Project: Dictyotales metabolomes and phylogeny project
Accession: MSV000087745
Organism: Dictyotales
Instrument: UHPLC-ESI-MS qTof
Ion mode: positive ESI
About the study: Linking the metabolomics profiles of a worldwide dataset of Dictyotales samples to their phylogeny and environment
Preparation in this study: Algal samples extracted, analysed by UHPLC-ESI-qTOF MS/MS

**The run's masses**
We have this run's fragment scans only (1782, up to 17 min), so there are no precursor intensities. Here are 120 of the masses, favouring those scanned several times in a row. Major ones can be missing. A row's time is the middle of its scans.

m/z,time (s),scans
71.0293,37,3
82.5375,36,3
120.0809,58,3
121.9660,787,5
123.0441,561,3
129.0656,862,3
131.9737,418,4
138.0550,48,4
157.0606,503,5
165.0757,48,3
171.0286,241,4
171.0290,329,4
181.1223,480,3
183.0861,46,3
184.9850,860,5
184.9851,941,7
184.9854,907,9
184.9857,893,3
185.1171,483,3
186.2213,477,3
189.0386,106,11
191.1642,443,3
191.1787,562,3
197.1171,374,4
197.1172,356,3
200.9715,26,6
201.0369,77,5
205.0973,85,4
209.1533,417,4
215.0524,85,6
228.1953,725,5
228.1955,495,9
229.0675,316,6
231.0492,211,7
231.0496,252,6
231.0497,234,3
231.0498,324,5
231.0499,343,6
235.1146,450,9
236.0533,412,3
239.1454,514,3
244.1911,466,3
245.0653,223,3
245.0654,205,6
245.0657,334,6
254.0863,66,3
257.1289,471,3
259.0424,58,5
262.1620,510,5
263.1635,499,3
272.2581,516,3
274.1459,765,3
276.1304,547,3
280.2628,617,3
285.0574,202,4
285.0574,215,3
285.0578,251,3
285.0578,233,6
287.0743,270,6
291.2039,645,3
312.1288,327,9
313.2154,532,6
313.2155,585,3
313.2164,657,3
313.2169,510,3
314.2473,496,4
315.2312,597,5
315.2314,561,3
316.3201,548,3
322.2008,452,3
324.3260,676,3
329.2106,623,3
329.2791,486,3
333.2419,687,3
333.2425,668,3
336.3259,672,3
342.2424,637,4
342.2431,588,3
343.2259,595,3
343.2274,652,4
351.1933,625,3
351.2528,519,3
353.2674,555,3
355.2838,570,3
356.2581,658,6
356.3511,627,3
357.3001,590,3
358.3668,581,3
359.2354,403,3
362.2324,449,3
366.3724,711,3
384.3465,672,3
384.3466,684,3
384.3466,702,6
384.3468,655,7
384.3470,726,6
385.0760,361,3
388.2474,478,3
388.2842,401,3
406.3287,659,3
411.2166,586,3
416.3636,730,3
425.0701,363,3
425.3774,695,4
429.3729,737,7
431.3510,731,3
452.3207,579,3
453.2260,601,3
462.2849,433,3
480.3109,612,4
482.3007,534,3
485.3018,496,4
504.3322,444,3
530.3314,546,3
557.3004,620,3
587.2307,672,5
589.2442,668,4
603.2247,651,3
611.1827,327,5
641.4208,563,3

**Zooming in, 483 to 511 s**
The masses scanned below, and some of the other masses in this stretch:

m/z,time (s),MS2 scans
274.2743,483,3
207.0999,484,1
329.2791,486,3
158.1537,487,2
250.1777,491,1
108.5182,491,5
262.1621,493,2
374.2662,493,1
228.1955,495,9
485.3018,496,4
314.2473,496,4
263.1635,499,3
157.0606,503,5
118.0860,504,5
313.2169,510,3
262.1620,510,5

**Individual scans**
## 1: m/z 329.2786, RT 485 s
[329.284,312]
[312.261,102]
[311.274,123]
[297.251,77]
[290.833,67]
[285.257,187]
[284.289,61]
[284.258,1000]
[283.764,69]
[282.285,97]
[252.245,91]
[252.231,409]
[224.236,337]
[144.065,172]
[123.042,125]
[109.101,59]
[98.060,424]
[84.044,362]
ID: Ion formula C18H37N2O3+; adduct and structure open. Estimated probability 0.91. Likely class: Carboxylic acids and derivatives.
Fragment ions:
  84.044: C4H6NO+
  98.060: C5H8NO+
  109.101: C8H13+
  144.065: C6H10NO3+ (C12H27N lost)
  284.258: C17H34NO2+ (CH3NO lost)
  329.284: C18H37N2O3+ (precursor)

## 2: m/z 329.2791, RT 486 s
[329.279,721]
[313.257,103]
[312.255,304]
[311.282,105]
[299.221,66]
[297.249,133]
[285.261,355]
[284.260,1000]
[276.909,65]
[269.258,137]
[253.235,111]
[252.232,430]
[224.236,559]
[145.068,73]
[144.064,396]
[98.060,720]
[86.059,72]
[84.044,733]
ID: Tentatively methyl (2S)-5-amino-2-(dodecylamino)-5-oxopentanoate, CCCCCCCCCCCCNC(CCC(N)=O)C(=O)OC or a related isomer (C18H36N2O3, [M+H]+). Estimated probability 0.52. Likely class: Carboxylic acids and derivatives.
Fragment ions:
  84.044: C4H6NO+
  98.060: C5H8NO+
  224.236: C15H30N+ (C3H7NO3 lost)
  252.232: C16H30NO+ (C2H7NO2 lost)
  269.258: C16H33N2O+ (C2H4O2 lost)
  284.260: C17H34NO2+ (CH3NO lost)
  312.255: C18H34NO3+ (NH3 lost)
  329.279: C18H37N2O3+ (precursor)

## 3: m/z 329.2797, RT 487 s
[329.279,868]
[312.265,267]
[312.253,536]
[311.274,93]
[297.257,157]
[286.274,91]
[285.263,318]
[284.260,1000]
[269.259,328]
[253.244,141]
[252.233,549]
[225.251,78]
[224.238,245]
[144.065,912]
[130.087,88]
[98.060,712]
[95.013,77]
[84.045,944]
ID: Tentatively methyl (2S)-5-amino-2-(dodecylamino)-5-oxopentanoate, CCCCCCCCCCCCNC(CCC(N)=O)C(=O)OC or a related isomer (C18H36N2O3, [M+H]+). Estimated probability 0.52.
Fragment ions:
  84.045: C4H6NO+
  95.013: C5H3O2+
  98.060: C5H8NO+
  130.087: C6H12NO2+ (C12H25NO lost)
  144.065: C6H10NO3+ (C12H27N lost)
  224.238: C15H30N+ (C3H7NO3 lost)
  252.233: C16H30NO+ (C2H7NO2 lost)
  269.259: C16H33N2O+ (C2H4O2 lost)
  284.260: C17H34NO2+ (CH3NO lost)
  286.274: C17H36NO2+ (HNCO lost)
  312.253: C18H34NO3+ (NH3 lost)
  329.279: C18H37N2O3+ (precursor)

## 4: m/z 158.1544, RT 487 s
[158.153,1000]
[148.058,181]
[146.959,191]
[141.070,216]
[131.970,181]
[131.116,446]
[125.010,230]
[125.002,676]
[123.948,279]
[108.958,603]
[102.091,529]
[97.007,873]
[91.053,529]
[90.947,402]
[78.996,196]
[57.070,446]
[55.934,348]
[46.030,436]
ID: Ion formula C9H20NO+; adduct and structure open. This scan alone may not settle the call. Some main peaks are unassigned, so the spectrum may be mixed.

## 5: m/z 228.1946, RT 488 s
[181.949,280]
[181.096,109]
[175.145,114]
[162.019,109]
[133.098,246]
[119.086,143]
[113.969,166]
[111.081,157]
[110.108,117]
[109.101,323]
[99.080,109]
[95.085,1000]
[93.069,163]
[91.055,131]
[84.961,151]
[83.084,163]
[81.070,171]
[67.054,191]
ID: Best ion formula, uncertain: C13H26NO2+. Estimated probability 0.60.
Fragment ions:
  67.054: C5H7+ (C8H19NO2 lost)
  81.070: C6H9+ (C7H17NO2 lost)
  91.055: C7H7+
  93.069: C7H9+
  95.085: C7H11+ (C6H15NO2 lost)
  99.080: C6H11O+ (C7H15NO lost)
  109.101: C8H13+ (C5H13NO2 lost)
  111.081: C7H11O+ (C6H15NO lost)
  119.086: C9H11+

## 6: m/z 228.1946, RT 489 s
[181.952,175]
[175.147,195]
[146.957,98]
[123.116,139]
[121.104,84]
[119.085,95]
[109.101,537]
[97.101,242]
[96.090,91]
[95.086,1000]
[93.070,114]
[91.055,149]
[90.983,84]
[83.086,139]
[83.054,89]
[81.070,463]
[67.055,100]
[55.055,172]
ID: Ion formula C13H26NO2+; adduct and structure open. Estimated probability 0.97.
Fragment ions:
  55.055: C4H7+ (C9H19NO2 lost)
  67.055: C5H7+ (C8H19NO2 lost)
  81.070: C6H9+ (C7H17NO2 lost)
  83.086: C6H11+ (C7H15NO2 lost)
  91.055: C7H7+
  93.070: C7H9+
  95.086: C7H11+ (C6H15NO2 lost)
  97.101: C7H13+ (C6H13NO2 lost)
  109.101: C8H13+ (C5H13NO2 lost)
  119.085: C9H11+
  175.147: C13H19+ (2 H2O + NH3 lost)

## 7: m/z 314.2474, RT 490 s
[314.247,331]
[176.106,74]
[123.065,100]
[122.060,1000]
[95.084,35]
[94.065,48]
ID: Ion C21H32NO+, likely [M+H]+ of C21H31NO; structure open. Estimated probability 0.86.
Fragment ions:
  94.065: C6H8N+
  122.060: C7H8NO+ (C14H24 lost)
  176.106: C11H14NO+ (C10H18 lost)
  314.247: C21H32NO+ (precursor)

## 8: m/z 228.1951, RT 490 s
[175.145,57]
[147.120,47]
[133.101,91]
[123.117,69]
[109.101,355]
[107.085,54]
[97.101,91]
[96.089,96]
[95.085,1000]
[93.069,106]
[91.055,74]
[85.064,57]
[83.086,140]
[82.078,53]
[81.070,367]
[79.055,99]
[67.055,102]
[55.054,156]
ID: Ion formula C13H26NO2+; adduct and structure open. Estimated probability 1.00.
Fragment ions:
  55.054: C4H7+ (C9H19NO2 lost)
  67.055: C5H7+ (C8H19NO2 lost)
  79.055: C6H7+
  81.070: C6H9+ (C7H17NO2 lost)
  83.086: C6H11+ (C7H15NO2 lost)
  85.064: C5H9O+ (C8H17NO lost)
  91.055: C7H7+
  95.085: C7H11+ (C6H15NO2 lost)
  97.101: C7H13+ (C6H13NO2 lost)
  107.085: C8H11+
  109.101: C8H13+ (C5H13NO2 lost)
  123.117: C9H15+ (C4H11NO2 lost)
  133.101: C10H13+

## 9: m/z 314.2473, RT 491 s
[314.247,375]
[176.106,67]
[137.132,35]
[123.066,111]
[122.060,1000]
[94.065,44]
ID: Ion C21H32NO+, likely [M+H]+ of C21H31NO; structure open. Estimated probability 0.86.
Fragment ions:
  94.065: C6H8N+
  122.060: C7H8NO+ (C14H24 lost)
  176.106: C11H14NO+ (C10H18 lost)
  314.247: C21H32NO+ (precursor)

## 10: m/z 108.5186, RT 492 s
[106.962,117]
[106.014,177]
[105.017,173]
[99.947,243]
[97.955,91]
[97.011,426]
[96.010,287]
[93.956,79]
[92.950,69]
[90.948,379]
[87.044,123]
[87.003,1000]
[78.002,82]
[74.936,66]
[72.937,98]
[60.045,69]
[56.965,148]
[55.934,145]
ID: No formula scored well. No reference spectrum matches.

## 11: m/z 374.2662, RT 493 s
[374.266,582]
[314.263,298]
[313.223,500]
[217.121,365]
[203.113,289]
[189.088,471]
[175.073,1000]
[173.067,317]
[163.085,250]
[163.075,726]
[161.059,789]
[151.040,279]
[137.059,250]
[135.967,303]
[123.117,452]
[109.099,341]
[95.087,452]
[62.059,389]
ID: Fragments with one fitting formula: 123.117 C9H15+, 62.059 C2H8NO+. No formula scored well. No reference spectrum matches.

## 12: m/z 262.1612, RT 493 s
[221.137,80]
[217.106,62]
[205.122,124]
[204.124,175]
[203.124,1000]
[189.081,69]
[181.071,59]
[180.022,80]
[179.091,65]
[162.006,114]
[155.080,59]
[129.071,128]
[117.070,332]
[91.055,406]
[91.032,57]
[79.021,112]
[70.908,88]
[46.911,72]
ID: Fragments with one fitting formula: 129.071 C10H9+, 117.070 C9H9+, 91.055 C7H7+. No formula scored well. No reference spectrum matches.

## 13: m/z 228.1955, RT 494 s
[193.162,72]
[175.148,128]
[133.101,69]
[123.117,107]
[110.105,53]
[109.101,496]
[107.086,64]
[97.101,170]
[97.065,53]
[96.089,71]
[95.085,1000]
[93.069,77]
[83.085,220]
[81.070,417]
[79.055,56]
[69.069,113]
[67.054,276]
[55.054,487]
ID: Ion formula C13H26NO2+; adduct and structure open. Estimated probability 1.00. Likely class: Fatty Acyls.
Fragment ions:
  55.054: C4H7+ (C9H19NO2 lost)
  67.054: C5H7+ (C8H19NO2 lost)
  69.069: C5H9+ (C8H17NO2 lost)
  79.055: C6H7+
  81.070: C6H9+ (C7H17NO2 lost)
  83.085: C6H11+ (C7H15NO2 lost)
  93.069: C7H9+
  95.085: C7H11+ (C6H15NO2 lost)
  97.065: C6H9O+ (C7H17NO lost)
  97.101: C7H13+ (C6H13NO2 lost)
  107.086: C8H11+
  109.101: C8H13+ (C5H13NO2 lost)
  123.117: C9H15+ (C4H11NO2 lost)
  133.101: C10H13+
  175.148: C13H19+ (2 H2O + NH3 lost)

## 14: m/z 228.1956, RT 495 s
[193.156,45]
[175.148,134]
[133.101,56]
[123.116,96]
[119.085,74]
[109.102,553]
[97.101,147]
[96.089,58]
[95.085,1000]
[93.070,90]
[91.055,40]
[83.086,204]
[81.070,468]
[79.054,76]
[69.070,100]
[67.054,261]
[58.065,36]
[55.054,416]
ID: Ion formula C13H26NO2+; adduct and structure open. Estimated probability 1.00. Likely class: Fatty Acyls.
Fragment ions:
  55.054: C4H7+ (C9H19NO2 lost)
  67.054: C5H7+ (C8H19NO2 lost)
  69.070: C5H9+ (C8H17NO2 lost)
  79.054: C6H7+
  81.070: C6H9+ (C7H17NO2 lost)
  83.086: C6H11+ (C7H15NO2 lost)
  93.070: C7H9+
  95.085: C7H11+ (C6H15NO2 lost)
  97.101: C7H13+ (C6H13NO2 lost)
  109.102: C8H13+ (C5H13NO2 lost)
  119.085: C9H11+
  123.116: C9H15+ (C4H11NO2 lost)
  133.101: C10H13+
  175.148: C13H19+ (2 H2O + NH3 lost)

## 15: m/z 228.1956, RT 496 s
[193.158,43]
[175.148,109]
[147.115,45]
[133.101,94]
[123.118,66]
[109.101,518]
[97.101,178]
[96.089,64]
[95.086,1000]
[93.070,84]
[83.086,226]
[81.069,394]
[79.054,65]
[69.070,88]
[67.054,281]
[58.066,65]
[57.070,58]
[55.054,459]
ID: Ion formula C13H26NO2+; adduct and structure open. Estimated probability 1.00.
Fragment ions:
  55.054: C4H7+ (C9H19NO2 lost)
  57.070: C4H9+ (C9H17NO2 lost)
  58.066: C3H8N+ (C10H18O2 lost)
  67.054: C5H7+ (C8H19NO2 lost)
  69.070: C5H9+ (C8H17NO2 lost)
  79.054: C6H7+
  81.069: C6H9+ (C7H17NO2 lost)
  83.086: C6H11+ (C7H15NO2 lost)
  93.070: C7H9+
  95.086: C7H11+ (C6H15NO2 lost)
  97.101: C7H13+ (C6H13NO2 lost)
  109.101: C8H13+ (C5H13NO2 lost)
  123.118: C9H15+ (C4H11NO2 lost)
  133.101: C10H13+
  175.148: C13H19+ (2 H2O + NH3 lost)
  193.158: C13H21O+ (H2O + NH3 lost)

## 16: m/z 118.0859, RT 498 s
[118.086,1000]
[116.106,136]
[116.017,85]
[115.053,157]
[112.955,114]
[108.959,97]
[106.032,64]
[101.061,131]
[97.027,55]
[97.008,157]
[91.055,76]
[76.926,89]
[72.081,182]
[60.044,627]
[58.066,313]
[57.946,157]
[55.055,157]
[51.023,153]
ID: Ion formula C5H12NO2+; adduct and structure open. Estimated probability 1.00.
Fragment ions:
  51.023: C4H3+
  55.055: C4H7+ (CH5NO2 lost)
  58.066: C3H8N+ (C2H4O2 lost)
  60.044: C2H6NO+ (C3H6O lost)
  72.081: C4H10N+ (CH2O2 lost)
  118.086: C5H12NO2+ (precursor)

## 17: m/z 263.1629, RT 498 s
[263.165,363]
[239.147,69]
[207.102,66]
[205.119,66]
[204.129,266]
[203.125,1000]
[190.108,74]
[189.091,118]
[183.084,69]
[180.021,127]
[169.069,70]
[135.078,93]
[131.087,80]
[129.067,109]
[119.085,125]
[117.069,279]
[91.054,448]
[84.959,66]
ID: Best ion formula, uncertain: C16H23O3+. Some main peaks are unassigned, so the spectrum may be mixed.

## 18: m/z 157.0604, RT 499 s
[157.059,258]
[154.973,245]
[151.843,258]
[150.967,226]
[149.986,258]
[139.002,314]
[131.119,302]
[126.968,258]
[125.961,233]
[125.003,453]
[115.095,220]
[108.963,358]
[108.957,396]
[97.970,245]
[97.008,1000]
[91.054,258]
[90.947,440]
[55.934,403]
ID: Fragments with one fitting formula: 91.054 C7H7+. No formula scored well. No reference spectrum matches.

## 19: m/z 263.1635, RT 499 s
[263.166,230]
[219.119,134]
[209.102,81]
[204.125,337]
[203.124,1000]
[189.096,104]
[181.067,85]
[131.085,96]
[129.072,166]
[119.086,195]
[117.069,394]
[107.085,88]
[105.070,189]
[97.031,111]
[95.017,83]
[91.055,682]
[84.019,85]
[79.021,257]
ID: Best ion formula, uncertain: C16H23O3+. Some main peaks are unassigned, so the spectrum may be mixed.

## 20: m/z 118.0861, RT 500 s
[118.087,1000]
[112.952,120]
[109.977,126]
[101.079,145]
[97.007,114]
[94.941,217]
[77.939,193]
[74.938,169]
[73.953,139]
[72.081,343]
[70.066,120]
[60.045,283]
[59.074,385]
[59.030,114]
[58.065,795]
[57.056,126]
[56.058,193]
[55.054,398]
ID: Ion formula C5H12NO2+; adduct and structure open.

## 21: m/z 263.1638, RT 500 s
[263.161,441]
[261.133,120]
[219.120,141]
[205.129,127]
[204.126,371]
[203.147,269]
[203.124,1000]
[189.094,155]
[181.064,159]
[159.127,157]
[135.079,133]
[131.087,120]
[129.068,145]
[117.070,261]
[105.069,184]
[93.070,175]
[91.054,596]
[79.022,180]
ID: Ion formula C16H23O3+; adduct and structure open. Some main peaks are unassigned, so the spectrum may be mixed.

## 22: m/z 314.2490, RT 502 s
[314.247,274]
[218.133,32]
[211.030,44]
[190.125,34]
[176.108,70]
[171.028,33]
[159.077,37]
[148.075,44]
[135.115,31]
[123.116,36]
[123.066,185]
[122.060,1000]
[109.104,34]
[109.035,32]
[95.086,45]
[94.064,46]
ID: Tentative formulas, best first: C21H32NO+ 0.38. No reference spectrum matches.

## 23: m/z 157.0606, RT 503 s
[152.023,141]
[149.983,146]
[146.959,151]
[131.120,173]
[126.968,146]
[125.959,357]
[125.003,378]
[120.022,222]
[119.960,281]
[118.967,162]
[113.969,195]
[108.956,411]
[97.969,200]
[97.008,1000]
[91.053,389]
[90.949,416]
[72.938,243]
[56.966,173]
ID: No formula scored well. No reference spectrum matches.

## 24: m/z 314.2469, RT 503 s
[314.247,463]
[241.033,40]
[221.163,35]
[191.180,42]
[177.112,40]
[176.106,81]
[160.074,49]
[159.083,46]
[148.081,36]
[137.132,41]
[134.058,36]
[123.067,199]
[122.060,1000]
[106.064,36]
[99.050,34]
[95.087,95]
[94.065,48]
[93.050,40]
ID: Tentative formulas, best first: C21H32NO+ 0.66. If right, neutral C21H31NO, [M+H]+. Assuming C21H32NO+: fragments: 191.180 C14H23+, 137.132 C10H17+, 122.060 C7H8NO+, 94.065 C6H8N+. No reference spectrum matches.

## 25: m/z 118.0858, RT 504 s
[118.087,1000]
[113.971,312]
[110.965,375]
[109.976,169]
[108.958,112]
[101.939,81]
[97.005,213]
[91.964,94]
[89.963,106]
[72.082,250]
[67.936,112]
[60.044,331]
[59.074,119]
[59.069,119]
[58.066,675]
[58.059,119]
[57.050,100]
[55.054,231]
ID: Ion formula C5H12NO2+; adduct and structure open.

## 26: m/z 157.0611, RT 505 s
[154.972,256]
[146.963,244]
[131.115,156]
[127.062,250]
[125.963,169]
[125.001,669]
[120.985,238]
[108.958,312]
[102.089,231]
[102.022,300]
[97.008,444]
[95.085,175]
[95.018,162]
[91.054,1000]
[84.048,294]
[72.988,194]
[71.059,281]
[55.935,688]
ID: Fragments with one fitting formula: 91.054 C7H7+. No formula scored well. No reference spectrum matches.

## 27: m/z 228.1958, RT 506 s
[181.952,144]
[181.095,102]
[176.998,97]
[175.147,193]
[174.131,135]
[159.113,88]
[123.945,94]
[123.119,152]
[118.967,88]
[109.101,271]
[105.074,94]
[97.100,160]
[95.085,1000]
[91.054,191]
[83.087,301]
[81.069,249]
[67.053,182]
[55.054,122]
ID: Ion formula C13H26NO2+; adduct and structure open. Estimated probability 0.98.
Fragment ions:
  55.054: C4H7+ (C9H19NO2 lost)
  67.053: C5H7+ (C8H19NO2 lost)
  81.069: C6H9+ (C7H17NO2 lost)
  91.054: C7H7+
  95.085: C7H11+ (C6H15NO2 lost)
  97.100: C7H13+ (C6H13NO2 lost)
  109.101: C8H13+ (C5H13NO2 lost)

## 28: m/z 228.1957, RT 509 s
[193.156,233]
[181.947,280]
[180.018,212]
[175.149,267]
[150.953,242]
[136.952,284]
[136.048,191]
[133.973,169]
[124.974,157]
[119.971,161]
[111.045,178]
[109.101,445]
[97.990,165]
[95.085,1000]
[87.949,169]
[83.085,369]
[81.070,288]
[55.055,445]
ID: Ion formula C13H26NO2+; adduct and structure open. Some main peaks are unassigned, so the spectrum may be mixed.

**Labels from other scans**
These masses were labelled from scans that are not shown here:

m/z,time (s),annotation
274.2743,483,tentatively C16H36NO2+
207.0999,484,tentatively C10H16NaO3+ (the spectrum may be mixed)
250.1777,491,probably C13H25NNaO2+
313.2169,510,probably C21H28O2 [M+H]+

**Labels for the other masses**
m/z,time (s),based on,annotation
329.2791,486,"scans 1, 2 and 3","tentatively methyl (2S)-5-amino-2-(dodecylamino)-5-oxopentanoate or an isomer, C18H36N2O3 [M+H]+"
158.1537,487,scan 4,probably C9H20NO+ (the spectrum may be mixed)
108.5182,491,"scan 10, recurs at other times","unassigned (perhaps background, or a peak's tail)"
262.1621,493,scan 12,unassigned
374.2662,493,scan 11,unassigned
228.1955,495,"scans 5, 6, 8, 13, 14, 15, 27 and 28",tentatively C13H26NO2+
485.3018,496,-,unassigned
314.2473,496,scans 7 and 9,probably C21H31NO [M+H]+
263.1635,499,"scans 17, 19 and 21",tentatively C16H23O3+ (the spectrum may be mixed)
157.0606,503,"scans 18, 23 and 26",unassigned
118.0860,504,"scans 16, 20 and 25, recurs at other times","C5H12NO2+ (perhaps background, or a peak's tail)"
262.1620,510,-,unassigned